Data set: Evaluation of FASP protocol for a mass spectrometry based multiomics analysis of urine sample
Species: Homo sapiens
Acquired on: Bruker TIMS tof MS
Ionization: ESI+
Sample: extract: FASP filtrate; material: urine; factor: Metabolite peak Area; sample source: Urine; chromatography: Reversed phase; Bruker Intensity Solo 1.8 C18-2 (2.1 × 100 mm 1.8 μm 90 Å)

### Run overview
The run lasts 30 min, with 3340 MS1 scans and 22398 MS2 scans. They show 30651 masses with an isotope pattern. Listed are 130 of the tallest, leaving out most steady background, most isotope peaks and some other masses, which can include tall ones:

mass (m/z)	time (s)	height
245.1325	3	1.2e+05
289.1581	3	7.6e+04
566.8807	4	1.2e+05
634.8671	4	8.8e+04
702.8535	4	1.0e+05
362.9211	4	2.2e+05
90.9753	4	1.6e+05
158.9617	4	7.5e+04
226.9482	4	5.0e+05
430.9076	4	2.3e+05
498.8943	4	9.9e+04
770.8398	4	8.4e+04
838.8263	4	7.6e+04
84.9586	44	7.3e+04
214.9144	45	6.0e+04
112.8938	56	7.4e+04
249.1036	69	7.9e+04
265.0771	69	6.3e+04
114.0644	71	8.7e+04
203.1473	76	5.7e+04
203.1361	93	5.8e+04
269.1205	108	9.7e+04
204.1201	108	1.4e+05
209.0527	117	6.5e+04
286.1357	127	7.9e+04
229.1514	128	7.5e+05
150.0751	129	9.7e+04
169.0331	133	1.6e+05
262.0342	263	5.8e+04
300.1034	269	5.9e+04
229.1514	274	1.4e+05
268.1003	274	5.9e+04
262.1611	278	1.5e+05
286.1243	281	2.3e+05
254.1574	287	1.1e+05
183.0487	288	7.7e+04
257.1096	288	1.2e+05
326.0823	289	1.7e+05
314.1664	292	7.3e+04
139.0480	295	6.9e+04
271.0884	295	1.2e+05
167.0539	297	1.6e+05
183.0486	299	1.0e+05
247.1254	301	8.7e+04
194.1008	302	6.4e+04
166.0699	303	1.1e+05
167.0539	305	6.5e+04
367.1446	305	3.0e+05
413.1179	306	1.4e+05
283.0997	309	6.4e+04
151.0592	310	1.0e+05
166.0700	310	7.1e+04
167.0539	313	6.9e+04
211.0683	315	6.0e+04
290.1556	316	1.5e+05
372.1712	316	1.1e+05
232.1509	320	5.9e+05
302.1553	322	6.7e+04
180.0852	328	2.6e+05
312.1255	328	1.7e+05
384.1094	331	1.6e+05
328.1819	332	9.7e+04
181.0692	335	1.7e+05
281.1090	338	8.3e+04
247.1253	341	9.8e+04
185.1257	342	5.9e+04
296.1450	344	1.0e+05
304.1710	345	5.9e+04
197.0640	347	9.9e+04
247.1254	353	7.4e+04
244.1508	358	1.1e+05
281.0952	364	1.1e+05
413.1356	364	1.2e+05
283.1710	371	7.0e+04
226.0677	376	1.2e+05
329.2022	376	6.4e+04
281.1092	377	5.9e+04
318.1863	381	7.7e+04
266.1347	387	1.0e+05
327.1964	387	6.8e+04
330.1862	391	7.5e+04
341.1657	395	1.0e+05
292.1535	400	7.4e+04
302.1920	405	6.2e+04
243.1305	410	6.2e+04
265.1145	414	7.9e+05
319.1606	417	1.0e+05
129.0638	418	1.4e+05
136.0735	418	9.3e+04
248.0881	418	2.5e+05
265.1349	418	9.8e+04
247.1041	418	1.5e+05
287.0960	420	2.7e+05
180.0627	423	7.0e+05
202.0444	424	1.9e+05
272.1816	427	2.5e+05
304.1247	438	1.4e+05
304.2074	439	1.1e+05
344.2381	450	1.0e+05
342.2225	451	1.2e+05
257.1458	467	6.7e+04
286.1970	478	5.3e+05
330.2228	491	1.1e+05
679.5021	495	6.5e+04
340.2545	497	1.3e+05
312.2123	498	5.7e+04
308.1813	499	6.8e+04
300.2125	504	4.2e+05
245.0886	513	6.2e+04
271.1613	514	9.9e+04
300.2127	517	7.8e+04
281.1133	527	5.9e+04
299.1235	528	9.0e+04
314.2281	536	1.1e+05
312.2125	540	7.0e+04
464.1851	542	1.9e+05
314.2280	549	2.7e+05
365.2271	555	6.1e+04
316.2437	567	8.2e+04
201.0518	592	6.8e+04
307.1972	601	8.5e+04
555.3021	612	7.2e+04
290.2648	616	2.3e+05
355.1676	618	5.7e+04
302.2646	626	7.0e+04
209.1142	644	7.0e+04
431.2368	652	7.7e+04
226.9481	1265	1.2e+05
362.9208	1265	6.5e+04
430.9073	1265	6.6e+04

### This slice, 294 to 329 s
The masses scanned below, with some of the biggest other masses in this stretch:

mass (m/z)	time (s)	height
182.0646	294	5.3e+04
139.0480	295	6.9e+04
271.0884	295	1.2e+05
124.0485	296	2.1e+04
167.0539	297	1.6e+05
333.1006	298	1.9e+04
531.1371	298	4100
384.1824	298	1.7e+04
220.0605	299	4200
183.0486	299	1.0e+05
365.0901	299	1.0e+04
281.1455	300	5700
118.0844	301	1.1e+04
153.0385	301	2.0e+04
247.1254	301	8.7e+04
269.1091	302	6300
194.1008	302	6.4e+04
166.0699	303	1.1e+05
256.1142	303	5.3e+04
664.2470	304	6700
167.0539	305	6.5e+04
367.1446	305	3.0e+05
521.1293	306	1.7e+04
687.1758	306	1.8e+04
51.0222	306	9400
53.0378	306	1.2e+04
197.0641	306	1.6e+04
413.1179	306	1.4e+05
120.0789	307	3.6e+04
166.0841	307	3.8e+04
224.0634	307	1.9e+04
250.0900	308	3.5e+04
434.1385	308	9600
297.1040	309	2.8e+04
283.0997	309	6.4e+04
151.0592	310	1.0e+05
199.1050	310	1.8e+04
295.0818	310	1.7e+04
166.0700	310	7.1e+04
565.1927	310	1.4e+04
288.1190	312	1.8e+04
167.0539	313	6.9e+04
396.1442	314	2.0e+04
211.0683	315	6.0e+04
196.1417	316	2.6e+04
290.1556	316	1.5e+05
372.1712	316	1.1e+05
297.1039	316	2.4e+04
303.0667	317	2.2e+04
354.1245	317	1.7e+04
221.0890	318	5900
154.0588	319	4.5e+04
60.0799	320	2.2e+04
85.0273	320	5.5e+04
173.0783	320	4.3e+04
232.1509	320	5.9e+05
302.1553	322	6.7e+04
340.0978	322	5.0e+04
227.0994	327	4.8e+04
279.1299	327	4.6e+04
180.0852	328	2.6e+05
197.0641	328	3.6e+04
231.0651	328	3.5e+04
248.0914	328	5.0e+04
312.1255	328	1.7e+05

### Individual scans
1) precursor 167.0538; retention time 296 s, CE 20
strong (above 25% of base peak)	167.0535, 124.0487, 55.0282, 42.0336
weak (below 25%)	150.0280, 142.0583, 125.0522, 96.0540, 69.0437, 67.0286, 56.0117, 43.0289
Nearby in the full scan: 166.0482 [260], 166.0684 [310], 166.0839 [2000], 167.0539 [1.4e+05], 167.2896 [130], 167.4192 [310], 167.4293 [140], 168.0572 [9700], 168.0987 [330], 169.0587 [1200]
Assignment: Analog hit: 7-MeG | Cn1cnc2[nH]c(=N)nc(O)c21 | [M+H]+ | delta +0.9840 | +O -HN. (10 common, 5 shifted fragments) Ion C6H7N4O2+, neutral C6H6N4O2. Treat the relationship as a lead only.
Assigned peaks: 150.0280 C6H4N3O2+ (NH3 lost); 124.0487 C5H6N3O+ (HNCO lost); 96.0540 C4H6N3+ (C2HNO2 lost); 69.0437 C3H5N2+ (C3H2N2O2 lost); 67.0286 C3H3N2+; 56.0117 C2H2NO+; 55.0282 C2H3N2+; 42.0336 C2H4N+

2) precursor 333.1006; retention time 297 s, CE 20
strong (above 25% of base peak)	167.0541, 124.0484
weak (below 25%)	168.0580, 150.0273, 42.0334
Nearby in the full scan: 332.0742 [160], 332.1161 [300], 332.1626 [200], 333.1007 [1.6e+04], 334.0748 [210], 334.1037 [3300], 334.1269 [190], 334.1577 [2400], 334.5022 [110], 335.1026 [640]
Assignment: Elutes with scan 1, and the two masses fit one molecule, C6H6N4O2, as [M+H]+ there and [2M+H]+ here. That would make the ion C12H13N8O4+.
Assigned peaks: 42.0334 C2H4N+

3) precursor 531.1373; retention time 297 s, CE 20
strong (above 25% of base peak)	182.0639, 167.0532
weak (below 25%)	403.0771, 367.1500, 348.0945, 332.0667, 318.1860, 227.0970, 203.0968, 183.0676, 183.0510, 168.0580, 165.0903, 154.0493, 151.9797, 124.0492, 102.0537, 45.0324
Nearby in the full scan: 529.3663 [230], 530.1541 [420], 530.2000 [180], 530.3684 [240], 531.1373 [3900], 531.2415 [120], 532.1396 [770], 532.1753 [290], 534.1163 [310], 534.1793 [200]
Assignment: Fragments with one fitting formula: 102.0537 C4H8NO2+, 45.0324 C2H5O+.

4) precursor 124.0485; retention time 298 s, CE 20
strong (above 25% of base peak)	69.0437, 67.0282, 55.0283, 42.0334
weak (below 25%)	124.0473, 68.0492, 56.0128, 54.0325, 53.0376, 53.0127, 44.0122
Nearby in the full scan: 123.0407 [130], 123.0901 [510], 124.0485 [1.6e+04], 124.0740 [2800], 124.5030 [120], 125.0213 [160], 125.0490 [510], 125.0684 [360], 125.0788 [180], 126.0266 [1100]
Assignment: Elutes with scan 1, whose fragments include this mass, so it may be a piece formed before the scan. Going by this scan only: Ion formula C5H6N3O+; adduct and structure open. (p = 1.00).
Assigned peaks: 69.0437 C3H5N2+ (C2HNO lost); 68.0492 C4H6N+ (CN2O lost); 67.0282 C3H3N2+ (C2H3NO lost); 56.0128 C2H2NO+ (C3H4N2 lost); 55.0283 C2H3N2+ (C3H3NO lost); 53.0376 C4H5+ (CHN3O lost); 42.0334 C2H4N+ (C3H2N2O lost)

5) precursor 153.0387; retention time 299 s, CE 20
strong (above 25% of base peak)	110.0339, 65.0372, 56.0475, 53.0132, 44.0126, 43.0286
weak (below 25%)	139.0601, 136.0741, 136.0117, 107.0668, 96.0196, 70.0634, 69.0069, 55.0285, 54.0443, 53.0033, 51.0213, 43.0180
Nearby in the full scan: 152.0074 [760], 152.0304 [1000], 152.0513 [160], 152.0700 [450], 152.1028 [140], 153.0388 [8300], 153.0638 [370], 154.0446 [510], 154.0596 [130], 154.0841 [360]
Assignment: Best ion formula, uncertain: C5H5N4O2+. (p = 0.79).
Assigned peaks: 110.0339 C4H4N3O+ (HNCO lost); 96.0196 C3H2N3O+ (C2H3NO lost); 69.0069 C2HN2O+ (C3H4N2O lost); 55.0285 C2H3N2+ (C3H2N2O2 lost); 53.0132 C2HN2+; 53.0033 C3HO+; 44.0126 CH2NO+; 43.0180 C2H3O+

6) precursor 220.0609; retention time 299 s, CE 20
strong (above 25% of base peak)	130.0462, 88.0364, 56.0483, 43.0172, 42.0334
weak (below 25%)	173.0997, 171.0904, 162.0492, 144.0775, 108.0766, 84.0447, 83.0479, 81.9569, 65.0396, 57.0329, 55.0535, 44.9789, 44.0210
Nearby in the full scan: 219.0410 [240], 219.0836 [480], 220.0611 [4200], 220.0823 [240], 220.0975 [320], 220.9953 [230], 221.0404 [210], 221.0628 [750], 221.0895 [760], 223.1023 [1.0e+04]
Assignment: Level 4: C9H11F2NOS | [M+H]+.
Assigned peaks: 130.0462 C6H6F2N+ (C3H6OS lost); 84.0447 C4H6NO+; 83.0479 C5H7O+; 57.0329 C3H5O+; 56.0483 C3H6N+; 55.0535 C4H7+; 44.9789 CHS+; 43.0172 C2H3O+; 42.0334 C2H4N+

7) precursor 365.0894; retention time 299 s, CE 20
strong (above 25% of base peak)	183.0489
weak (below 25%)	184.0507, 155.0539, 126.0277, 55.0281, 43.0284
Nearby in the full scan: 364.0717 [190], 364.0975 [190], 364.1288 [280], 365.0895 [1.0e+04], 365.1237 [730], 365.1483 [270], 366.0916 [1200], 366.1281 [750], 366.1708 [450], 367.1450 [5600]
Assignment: Ion formula C12H13N8O6+; adduct and structure open. (p = 0.91).
Assigned peaks: 55.0281 C2H3N2+

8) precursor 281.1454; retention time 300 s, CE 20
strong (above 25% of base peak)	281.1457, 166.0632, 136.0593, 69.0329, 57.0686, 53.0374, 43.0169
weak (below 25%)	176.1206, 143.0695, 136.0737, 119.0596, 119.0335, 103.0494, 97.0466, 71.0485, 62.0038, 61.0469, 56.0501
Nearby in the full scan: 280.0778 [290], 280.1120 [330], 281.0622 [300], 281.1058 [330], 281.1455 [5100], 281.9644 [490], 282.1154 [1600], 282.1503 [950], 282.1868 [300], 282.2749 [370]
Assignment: Ranked ion formulas (unconfirmed): C14H21N2O4+, score 0.12. Fragments with one fitting formula: 57.0686 C4H9+, 56.0501 C3H6N+, 43.0169 C2H3O+.

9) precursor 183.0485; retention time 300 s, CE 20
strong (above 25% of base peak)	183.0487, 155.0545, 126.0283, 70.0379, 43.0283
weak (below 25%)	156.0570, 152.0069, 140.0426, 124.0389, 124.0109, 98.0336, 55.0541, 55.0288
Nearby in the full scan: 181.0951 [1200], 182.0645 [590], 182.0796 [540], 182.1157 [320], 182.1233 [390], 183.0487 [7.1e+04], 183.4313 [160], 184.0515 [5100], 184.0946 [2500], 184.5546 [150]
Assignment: [M+H]+ of C6H6N4O3, probably 1-methyluric acid, Cn1c(=O)[nH]c2[nH]c(=O)[nH]c2c1=O. (p = 0.76).
Possible structures for C6H6N4O3 [M+H]+ (probability): 1-methyluric acid, Cn1c(=O)[nH]c2[nH]c(=O)[nH]c2c1=O, p=76%; CN1C(=O)NC(=N)C(=NC=O)C1=O, p=10%; 2-methoxy-7,9-dihydro-1H-purine-6,8-dione, COc1nc2[nH]c(=O)[nH]c2c(=O)[nH]1, p=4%; not listed, p=10%
Assigned peaks: 183.0487 C6H7N4O3+ precursor; 155.0545 C5H7N4O2+ (CO lost); 126.0283 C4H4N3O2+ (C2H3NO lost); 55.0288 C2H3N2+

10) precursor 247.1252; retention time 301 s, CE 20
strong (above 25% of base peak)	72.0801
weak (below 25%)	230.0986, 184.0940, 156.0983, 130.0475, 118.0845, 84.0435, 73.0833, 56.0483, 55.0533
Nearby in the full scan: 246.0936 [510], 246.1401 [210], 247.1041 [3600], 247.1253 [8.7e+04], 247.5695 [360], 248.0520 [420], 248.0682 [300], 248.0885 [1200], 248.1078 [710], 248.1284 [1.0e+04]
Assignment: [M+H]+ of C10H18N2O5, probably gamma-glutamylvaline, CC(C)C(NC(=O)CCC(N)C(=O)O)C(=O)O. (p = 0.71).
Possible structures for C10H18N2O5 [M+H]+ (probability): gamma-glutamylvaline, CC(C)C(NC(=O)CCC(N)C(=O)O)C(=O)O, p=71%; 2-amino-5-[[(1S)-1-carboxybutyl]amino]-5-oxopentanoic acid, CCCC(NC(=O)CCC(N)C(=O)O)C(=O)O, p=4%; not listed, p=25%
Assigned peaks: 230.0986 C10H16NO5+ (NH3 lost); 184.0940 C9H14NO3+ (CH5NO2 lost); 130.0475 C5H8NO3+; 118.0845 C5H12NO2+; 84.0435 C4H6NO+; 72.0801 C4H10N+ valine immonium; 55.0533 C4H7+

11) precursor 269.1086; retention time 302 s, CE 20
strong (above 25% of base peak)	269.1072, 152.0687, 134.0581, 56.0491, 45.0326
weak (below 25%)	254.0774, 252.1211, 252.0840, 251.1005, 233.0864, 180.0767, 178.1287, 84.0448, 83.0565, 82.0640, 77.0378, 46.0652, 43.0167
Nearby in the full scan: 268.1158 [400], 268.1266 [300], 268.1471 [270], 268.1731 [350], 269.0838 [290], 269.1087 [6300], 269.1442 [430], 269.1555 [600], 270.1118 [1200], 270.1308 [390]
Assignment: Elutes with scan 10, and together they fit one molecule, C10H18N2O5, as [M+H]+ there and [M+Na]+ here. Tentatively gamma-glutamylvaline, CC(C)C(NC(=O)CCC(N)C(=O)O)C(=O)O (C10H18N2O5, [M+Na]+). This ion alone may not settle the call. (p = 0.65).
Assigned peaks: 269.1072 C10H18N2NaO5+ precursor; 252.0840 C10H15NNaO5+ (NH3 lost); 251.1005 C10H16N2NaO4+ (H2O lost); 84.0448 C4H6NO+; 83.0565 C2H8N2Na+; 77.0378 C6H5+; 56.0491 C3H6N+; 46.0652 C2H8N+; 45.0326 C2H5O+; 43.0167 C2H3O+

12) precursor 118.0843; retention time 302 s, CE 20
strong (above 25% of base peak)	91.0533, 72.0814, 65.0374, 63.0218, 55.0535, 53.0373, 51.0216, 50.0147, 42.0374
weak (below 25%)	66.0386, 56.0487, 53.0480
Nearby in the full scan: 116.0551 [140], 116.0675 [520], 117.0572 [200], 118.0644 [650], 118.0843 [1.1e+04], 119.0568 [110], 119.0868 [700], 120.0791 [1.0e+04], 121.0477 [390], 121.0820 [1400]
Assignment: Appears at about the same time as scan 10, whose fragments include this mass, so it may be a piece formed before the scan. Without that clue: Ion formula C5H12NO2+; adduct and structure open. Possibly formed in the source. (p = 1.00).
Assigned peaks: 72.0814 C4H10N+ (CH2O2 lost); 65.0374 C5H5+ (2 H2O + NH3 lost); 56.0487 C3H6N+ (C2H6O2 lost); 55.0535 C4H7+ (CH5NO2 lost); 53.0373 C4H5+; 51.0216 C4H3+

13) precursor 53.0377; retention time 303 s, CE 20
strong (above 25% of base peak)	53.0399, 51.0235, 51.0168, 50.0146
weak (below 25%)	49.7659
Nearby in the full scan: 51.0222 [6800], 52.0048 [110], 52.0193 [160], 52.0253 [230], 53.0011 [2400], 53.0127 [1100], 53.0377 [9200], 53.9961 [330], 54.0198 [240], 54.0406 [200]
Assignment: Ion formula C4H5+; adduct and structure open. Possibly formed in the source.

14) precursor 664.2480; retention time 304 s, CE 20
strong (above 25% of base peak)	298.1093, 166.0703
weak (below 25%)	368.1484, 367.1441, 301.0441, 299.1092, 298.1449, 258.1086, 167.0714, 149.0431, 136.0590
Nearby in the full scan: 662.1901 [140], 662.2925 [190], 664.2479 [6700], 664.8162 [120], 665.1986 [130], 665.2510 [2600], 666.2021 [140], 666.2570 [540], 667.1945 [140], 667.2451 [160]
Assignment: Ranked ion formulas (unconfirmed): C39H38NO9+, score 0.11.

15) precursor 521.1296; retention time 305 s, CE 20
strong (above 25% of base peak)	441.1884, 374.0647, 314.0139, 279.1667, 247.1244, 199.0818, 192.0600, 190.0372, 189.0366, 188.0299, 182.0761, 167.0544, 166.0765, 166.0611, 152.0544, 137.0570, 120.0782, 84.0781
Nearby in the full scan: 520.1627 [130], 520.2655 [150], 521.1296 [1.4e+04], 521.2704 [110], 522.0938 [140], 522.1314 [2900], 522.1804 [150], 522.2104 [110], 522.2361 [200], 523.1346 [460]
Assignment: Ranked ion formulas (unconfirmed): C22H25N4O9S+, score 0.12.

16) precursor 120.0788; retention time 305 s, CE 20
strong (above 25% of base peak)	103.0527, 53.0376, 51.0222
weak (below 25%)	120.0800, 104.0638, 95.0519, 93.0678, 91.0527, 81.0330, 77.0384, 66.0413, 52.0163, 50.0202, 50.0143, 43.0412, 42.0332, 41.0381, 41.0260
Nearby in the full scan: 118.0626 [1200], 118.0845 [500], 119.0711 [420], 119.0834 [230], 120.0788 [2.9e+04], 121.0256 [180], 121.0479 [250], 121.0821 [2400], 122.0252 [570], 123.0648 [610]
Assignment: Ion formula C8H10N+; adduct and structure open. (p = 1.00).
Assigned peaks: 120.0800 C8H10N+ precursor; 103.0527 C8H7+ (NH3 lost); 91.0527 C7H7+ (CH3N lost); 77.0384 C6H5+ (C2H5N lost); 53.0376 C4H5+ (C4H5N lost); 51.0222 C4H3+ (C4H7N lost); 42.0332 C2H4N+ (C6H6 lost); 41.0381 C3H5+ (C5H5N lost)

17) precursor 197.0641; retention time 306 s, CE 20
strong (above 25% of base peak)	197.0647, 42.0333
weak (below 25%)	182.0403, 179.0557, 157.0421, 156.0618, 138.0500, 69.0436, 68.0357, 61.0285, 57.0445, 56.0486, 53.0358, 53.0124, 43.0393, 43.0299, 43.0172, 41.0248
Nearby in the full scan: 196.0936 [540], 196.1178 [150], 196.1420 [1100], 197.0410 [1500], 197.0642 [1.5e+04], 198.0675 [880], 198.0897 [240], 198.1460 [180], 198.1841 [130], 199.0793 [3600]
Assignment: Ion formula C7H9N4O3+; adduct and structure open. A better scan would help confirm this. (p = 0.96).
Possible structures for C7H8N4O3 [M+H]+ (probability): 6,8-dihydroxy-3,7-dimethylpurin-2-one, Cn1c(=O)[nH]c(=O)c2c1[nH]c(=O)n2C, p=28%; Cn1c(=O)[nH]c(=O)c2[nH]c(=O)n(C)c21, p=10%; 1,7-dimethyluric acid, Cn1c(=O)[nH]c2[nH]c(=O)n(C)c2c1=O, p=4%; not listed, p=58%
Assigned peaks: 197.0647 C7H9N4O3+ precursor; 179.0557 C7H7N4O2+ (H2O lost); 69.0436 C3H5N2+; 61.0285 C2H5O2+; 57.0445 C2H5N2+; 56.0486 C3H6N+; 53.0124 C2HN2+; 43.0172 C2H3O+; 42.0333 C2H4N+

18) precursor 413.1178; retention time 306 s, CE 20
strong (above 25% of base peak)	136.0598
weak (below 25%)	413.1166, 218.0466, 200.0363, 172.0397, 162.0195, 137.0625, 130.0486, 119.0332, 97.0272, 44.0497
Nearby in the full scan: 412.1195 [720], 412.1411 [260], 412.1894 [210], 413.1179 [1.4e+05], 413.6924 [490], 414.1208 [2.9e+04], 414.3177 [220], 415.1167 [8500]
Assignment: Likely formula C15H20N6O6S ([M+H]+, ion C15H21N6O6S+). (p = 0.98).
Possible structures for C15H20N6O6S [M+H]+ (probability): CC(=O)NC(CSCC1OC(n2cnc3c(N)ncnc32)C(O)C1O)C(=O)O (in silico), p=22%; not listed, p=78%
Assigned peaks: 130.0486 C5H8NO3+; 97.0272 C5H5O2+

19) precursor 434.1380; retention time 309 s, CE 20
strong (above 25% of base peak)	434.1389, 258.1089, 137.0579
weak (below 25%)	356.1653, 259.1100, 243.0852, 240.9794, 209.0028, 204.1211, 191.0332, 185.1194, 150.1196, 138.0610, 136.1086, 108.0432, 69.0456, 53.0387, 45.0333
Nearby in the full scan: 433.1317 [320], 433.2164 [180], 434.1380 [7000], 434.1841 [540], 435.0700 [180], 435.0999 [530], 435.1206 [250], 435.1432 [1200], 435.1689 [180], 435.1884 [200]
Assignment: Losses from the precursor: C6H8O6 to 258.1089. Fragments with one fitting formula: 69.0456 C3H5N2+, 45.0333 C2H5O+.

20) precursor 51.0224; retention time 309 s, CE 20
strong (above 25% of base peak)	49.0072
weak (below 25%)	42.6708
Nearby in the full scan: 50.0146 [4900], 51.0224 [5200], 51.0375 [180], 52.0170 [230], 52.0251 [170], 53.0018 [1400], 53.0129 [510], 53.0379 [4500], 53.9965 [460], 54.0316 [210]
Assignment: Elutes with scan 16, which has this ion among its fragments, so it may be a piece broken off in the ion source. Going by this scan only: Ion formula C4H3+; adduct and structure open. Possibly formed in the source.

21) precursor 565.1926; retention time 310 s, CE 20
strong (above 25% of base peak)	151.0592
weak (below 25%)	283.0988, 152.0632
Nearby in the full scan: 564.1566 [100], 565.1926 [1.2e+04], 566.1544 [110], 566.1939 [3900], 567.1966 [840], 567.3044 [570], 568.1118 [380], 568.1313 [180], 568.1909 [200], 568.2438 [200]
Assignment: Ion formula C22H29N8O10+; adduct and structure open. (p = 0.90)

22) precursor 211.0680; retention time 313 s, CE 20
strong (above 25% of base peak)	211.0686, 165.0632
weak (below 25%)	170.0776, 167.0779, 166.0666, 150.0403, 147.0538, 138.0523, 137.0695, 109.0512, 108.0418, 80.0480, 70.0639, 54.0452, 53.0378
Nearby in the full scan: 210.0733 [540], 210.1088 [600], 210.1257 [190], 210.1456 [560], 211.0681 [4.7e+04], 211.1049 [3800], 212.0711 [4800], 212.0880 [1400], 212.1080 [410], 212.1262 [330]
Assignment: Likely formula C9H10N2O4 ([M+H]+, ion C9H11N2O4+). A better scan would help confirm this. (p = 0.93).
Assigned peaks: 211.0686 C9H11N2O4+ precursor; 165.0632 C8H9N2O2+ (CH2O2 lost); 147.0538 C8H7N2O+ (CH2O2 + H2O lost); 137.0695 C7H9N2O+ (C2H2O3 lost); 70.0639 C4H8N+; 53.0378 C4H5+

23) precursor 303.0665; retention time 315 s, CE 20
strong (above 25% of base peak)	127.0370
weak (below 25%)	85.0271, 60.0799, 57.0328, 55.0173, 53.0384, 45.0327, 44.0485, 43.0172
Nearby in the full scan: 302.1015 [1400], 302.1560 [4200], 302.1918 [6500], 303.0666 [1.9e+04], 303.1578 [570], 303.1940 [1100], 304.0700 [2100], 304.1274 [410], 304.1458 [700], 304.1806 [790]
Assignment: Likely formula C12H14O9 ([M+H]+, ion C12H15O9+). A better scan would help confirm this. (p = 0.90).
Assigned peaks: 127.0370 C6H7O3+; 85.0271 C4H5O2+; 57.0328 C3H5O+; 55.0173 C3H3O+; 53.0384 C4H5+; 45.0327 C2H5O+; 43.0172 C2H3O+

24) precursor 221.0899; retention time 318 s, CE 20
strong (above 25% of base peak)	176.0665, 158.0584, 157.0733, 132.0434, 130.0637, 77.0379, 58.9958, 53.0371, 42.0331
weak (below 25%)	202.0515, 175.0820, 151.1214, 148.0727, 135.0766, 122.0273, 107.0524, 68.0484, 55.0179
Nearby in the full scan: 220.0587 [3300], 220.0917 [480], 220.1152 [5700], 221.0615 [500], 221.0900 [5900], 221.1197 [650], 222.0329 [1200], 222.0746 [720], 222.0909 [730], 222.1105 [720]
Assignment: Best ion formula, uncertain: C11H13N2O3+. (p = 0.60).
Assigned peaks: 158.0584 C10H8NO+ (CH5NO2 lost); 132.0434 C8H6NO+ (C3H7NO2 lost); 130.0637 C9H8N+ (C2H5NO3 lost); 77.0379 C6H5+; 68.0484 C4H6N+; 55.0179 C3H3O+; 53.0371 C4H5+; 42.0331 C2H4N+

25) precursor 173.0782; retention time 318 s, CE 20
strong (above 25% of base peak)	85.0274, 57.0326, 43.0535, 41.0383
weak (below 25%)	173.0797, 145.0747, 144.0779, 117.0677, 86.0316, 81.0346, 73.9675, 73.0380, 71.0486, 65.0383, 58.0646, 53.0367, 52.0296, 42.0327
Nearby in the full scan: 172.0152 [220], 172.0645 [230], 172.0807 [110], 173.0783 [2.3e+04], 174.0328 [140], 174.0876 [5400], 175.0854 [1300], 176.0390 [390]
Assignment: Likely formula C8H12O4 ([M+H]+, ion C8H13O4+). (p = 0.72).
Possible structures for C8H12O4 [M+H]+ (probability): (5-oxooxolan-3-yl) 2-methylpropanoate, CC(C)C(=O)OC1COC(=O)C1, p=11%; (5-oxooxolan-2-yl) 2-methylpropanoate, CC(C)C(=O)OC1CCC(=O)O1, p=3%; propyl 5-oxooxolane-2-carboxylate, CCCOC(=O)C1CCC(=O)O1, p=3%; not listed, p=83%
Assigned peaks: 173.0797 C8H13O4+ precursor; 85.0274 C4H5O2+ (C4H8O2 lost); 81.0346 C5H5O+ (C3H8O3 lost); 71.0486 C4H7O+; 65.0383 C5H5+; 57.0326 C3H5O+; 53.0367 C4H5+; 43.0535 C3H7+; 41.0383 C3H5+

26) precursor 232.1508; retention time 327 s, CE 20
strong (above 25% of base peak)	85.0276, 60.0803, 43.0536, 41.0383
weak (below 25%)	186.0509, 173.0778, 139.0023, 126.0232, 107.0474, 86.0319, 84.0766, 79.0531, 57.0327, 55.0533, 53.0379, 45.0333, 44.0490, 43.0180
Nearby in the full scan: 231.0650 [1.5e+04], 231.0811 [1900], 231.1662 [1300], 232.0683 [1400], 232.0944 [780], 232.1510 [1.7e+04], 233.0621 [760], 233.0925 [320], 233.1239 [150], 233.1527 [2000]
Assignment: Best ion formula, uncertain: C11H22NO4+. (p = 0.69).
Assigned peaks: 107.0474 C7H7O+; 85.0276 C4H5O2+; 79.0531 C6H7+; 60.0803 C3H10N+; 57.0327 C3H5O+; 55.0533 C4H7+; 53.0379 C4H5+; 45.0333 C2H5O+; 44.0490 C2H6N+; 43.0536 C3H7+; 43.0180 C2H3O+; 41.0383 C3H5+

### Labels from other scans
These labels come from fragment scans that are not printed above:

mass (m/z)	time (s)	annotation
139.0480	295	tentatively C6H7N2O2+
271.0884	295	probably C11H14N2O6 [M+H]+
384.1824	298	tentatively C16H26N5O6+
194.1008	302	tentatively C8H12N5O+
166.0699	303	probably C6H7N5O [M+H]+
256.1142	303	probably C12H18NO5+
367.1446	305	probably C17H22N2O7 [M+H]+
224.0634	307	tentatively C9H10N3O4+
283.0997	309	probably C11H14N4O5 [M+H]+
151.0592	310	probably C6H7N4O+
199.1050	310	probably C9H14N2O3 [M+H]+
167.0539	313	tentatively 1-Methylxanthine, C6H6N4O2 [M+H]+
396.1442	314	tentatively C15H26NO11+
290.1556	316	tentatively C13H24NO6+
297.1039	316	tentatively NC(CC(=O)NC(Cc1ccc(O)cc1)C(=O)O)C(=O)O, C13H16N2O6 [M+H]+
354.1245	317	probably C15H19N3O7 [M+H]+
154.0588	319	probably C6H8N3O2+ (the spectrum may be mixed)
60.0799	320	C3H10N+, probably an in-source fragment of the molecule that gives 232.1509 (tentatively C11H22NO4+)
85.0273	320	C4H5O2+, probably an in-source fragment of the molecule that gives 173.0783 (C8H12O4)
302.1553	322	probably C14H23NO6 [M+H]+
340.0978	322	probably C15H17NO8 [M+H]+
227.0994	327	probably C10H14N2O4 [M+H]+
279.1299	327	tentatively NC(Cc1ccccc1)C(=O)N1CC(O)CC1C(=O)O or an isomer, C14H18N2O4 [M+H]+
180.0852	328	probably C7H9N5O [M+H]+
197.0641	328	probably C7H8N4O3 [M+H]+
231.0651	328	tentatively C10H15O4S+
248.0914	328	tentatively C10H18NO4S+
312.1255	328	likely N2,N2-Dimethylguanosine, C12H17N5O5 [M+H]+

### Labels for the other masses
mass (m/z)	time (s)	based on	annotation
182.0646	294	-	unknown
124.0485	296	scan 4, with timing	C5H6N3O+, probably an in-source fragment of the molecule that gives 167.0539 (C6H6N4O2)
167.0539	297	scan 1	probably C6H6N4O2 [M+H]+
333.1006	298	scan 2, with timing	probably [2M+H]+ of the molecule that gives 167.0539 (C6H6N4O2)
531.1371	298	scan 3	unknown
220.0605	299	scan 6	probably C9H11F2NOS [M+H]+
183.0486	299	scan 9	likely 1-methyluric acid, C6H6N4O3 [M+H]+
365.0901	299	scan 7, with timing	probably [2M+H]+ of the molecule that gives 183.0486 (likely 1-methyluric acid)
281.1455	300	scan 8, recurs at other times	unknown (perhaps background, or a peak's tail)
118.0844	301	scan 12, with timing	C5H12NO2+, probably an in-source fragment of the molecule that gives 247.1254 (likely gamma-glutamylvaline)
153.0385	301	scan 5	tentatively C5H5N4O2+
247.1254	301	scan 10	likely gamma-glutamylvaline, C10H18N2O5 [M+H]+
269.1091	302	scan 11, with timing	probably [M+Na]+ of the molecule that gives 247.1254 (likely gamma-glutamylvaline)
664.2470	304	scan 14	unknown
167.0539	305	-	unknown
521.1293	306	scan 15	unknown
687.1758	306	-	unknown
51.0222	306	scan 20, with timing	C4H3+, probably an in-source fragment of the molecule that gives 120.0789 (C8H10N+)
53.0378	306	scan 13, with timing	C4H5+, probably an in-source fragment of the molecule that gives 120.0789 (C8H10N+)
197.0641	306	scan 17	probably C7H9N4O3+
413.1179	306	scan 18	probably C15H20N6O6S [M+H]+
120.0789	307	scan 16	C8H10N+
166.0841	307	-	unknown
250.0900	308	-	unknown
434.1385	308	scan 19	unknown
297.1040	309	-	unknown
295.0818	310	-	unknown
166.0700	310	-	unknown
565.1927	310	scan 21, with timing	probably [2M+H]+ of the molecule that gives 283.0997 (C11H14N4O5)
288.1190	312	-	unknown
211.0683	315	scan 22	probably C9H10N2O4 [M+H]+
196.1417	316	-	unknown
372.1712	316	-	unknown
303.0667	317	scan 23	probably C12H14O9 [M+H]+
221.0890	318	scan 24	tentatively C11H13N2O3+
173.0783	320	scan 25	probably C8H12O4 [M+H]+
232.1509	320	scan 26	tentatively C11H22NO4+

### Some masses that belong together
- At 297 s, 3 masses probably come from one molecule, C6H6N4O2: 167.0539 [M+H]+, 333.1006 [2M+H]+ and 124.0485 fragment.
- At 299 s, 2 masses probably come from one molecule, likely 1-methyluric acid (C6H6N4O3): 183.0486 [M+H]+ and 365.0901 [2M+H]+.
- At 301 s, 3 masses probably come from one molecule, likely gamma-glutamylvaline (C10H18N2O5): 247.1254 [M+H]+, 269.1091 [M+Na]+ and 118.0844 fragment.
- At 309 s, 2 masses probably come from one molecule, C11H14N4O5: 283.0997 [M+H]+ and 565.1927 [2M+H]+.
- At 320 s, 2 masses probably come from one molecule, C8H12O4: 173.0783 [M+H]+ and 85.0273 fragment.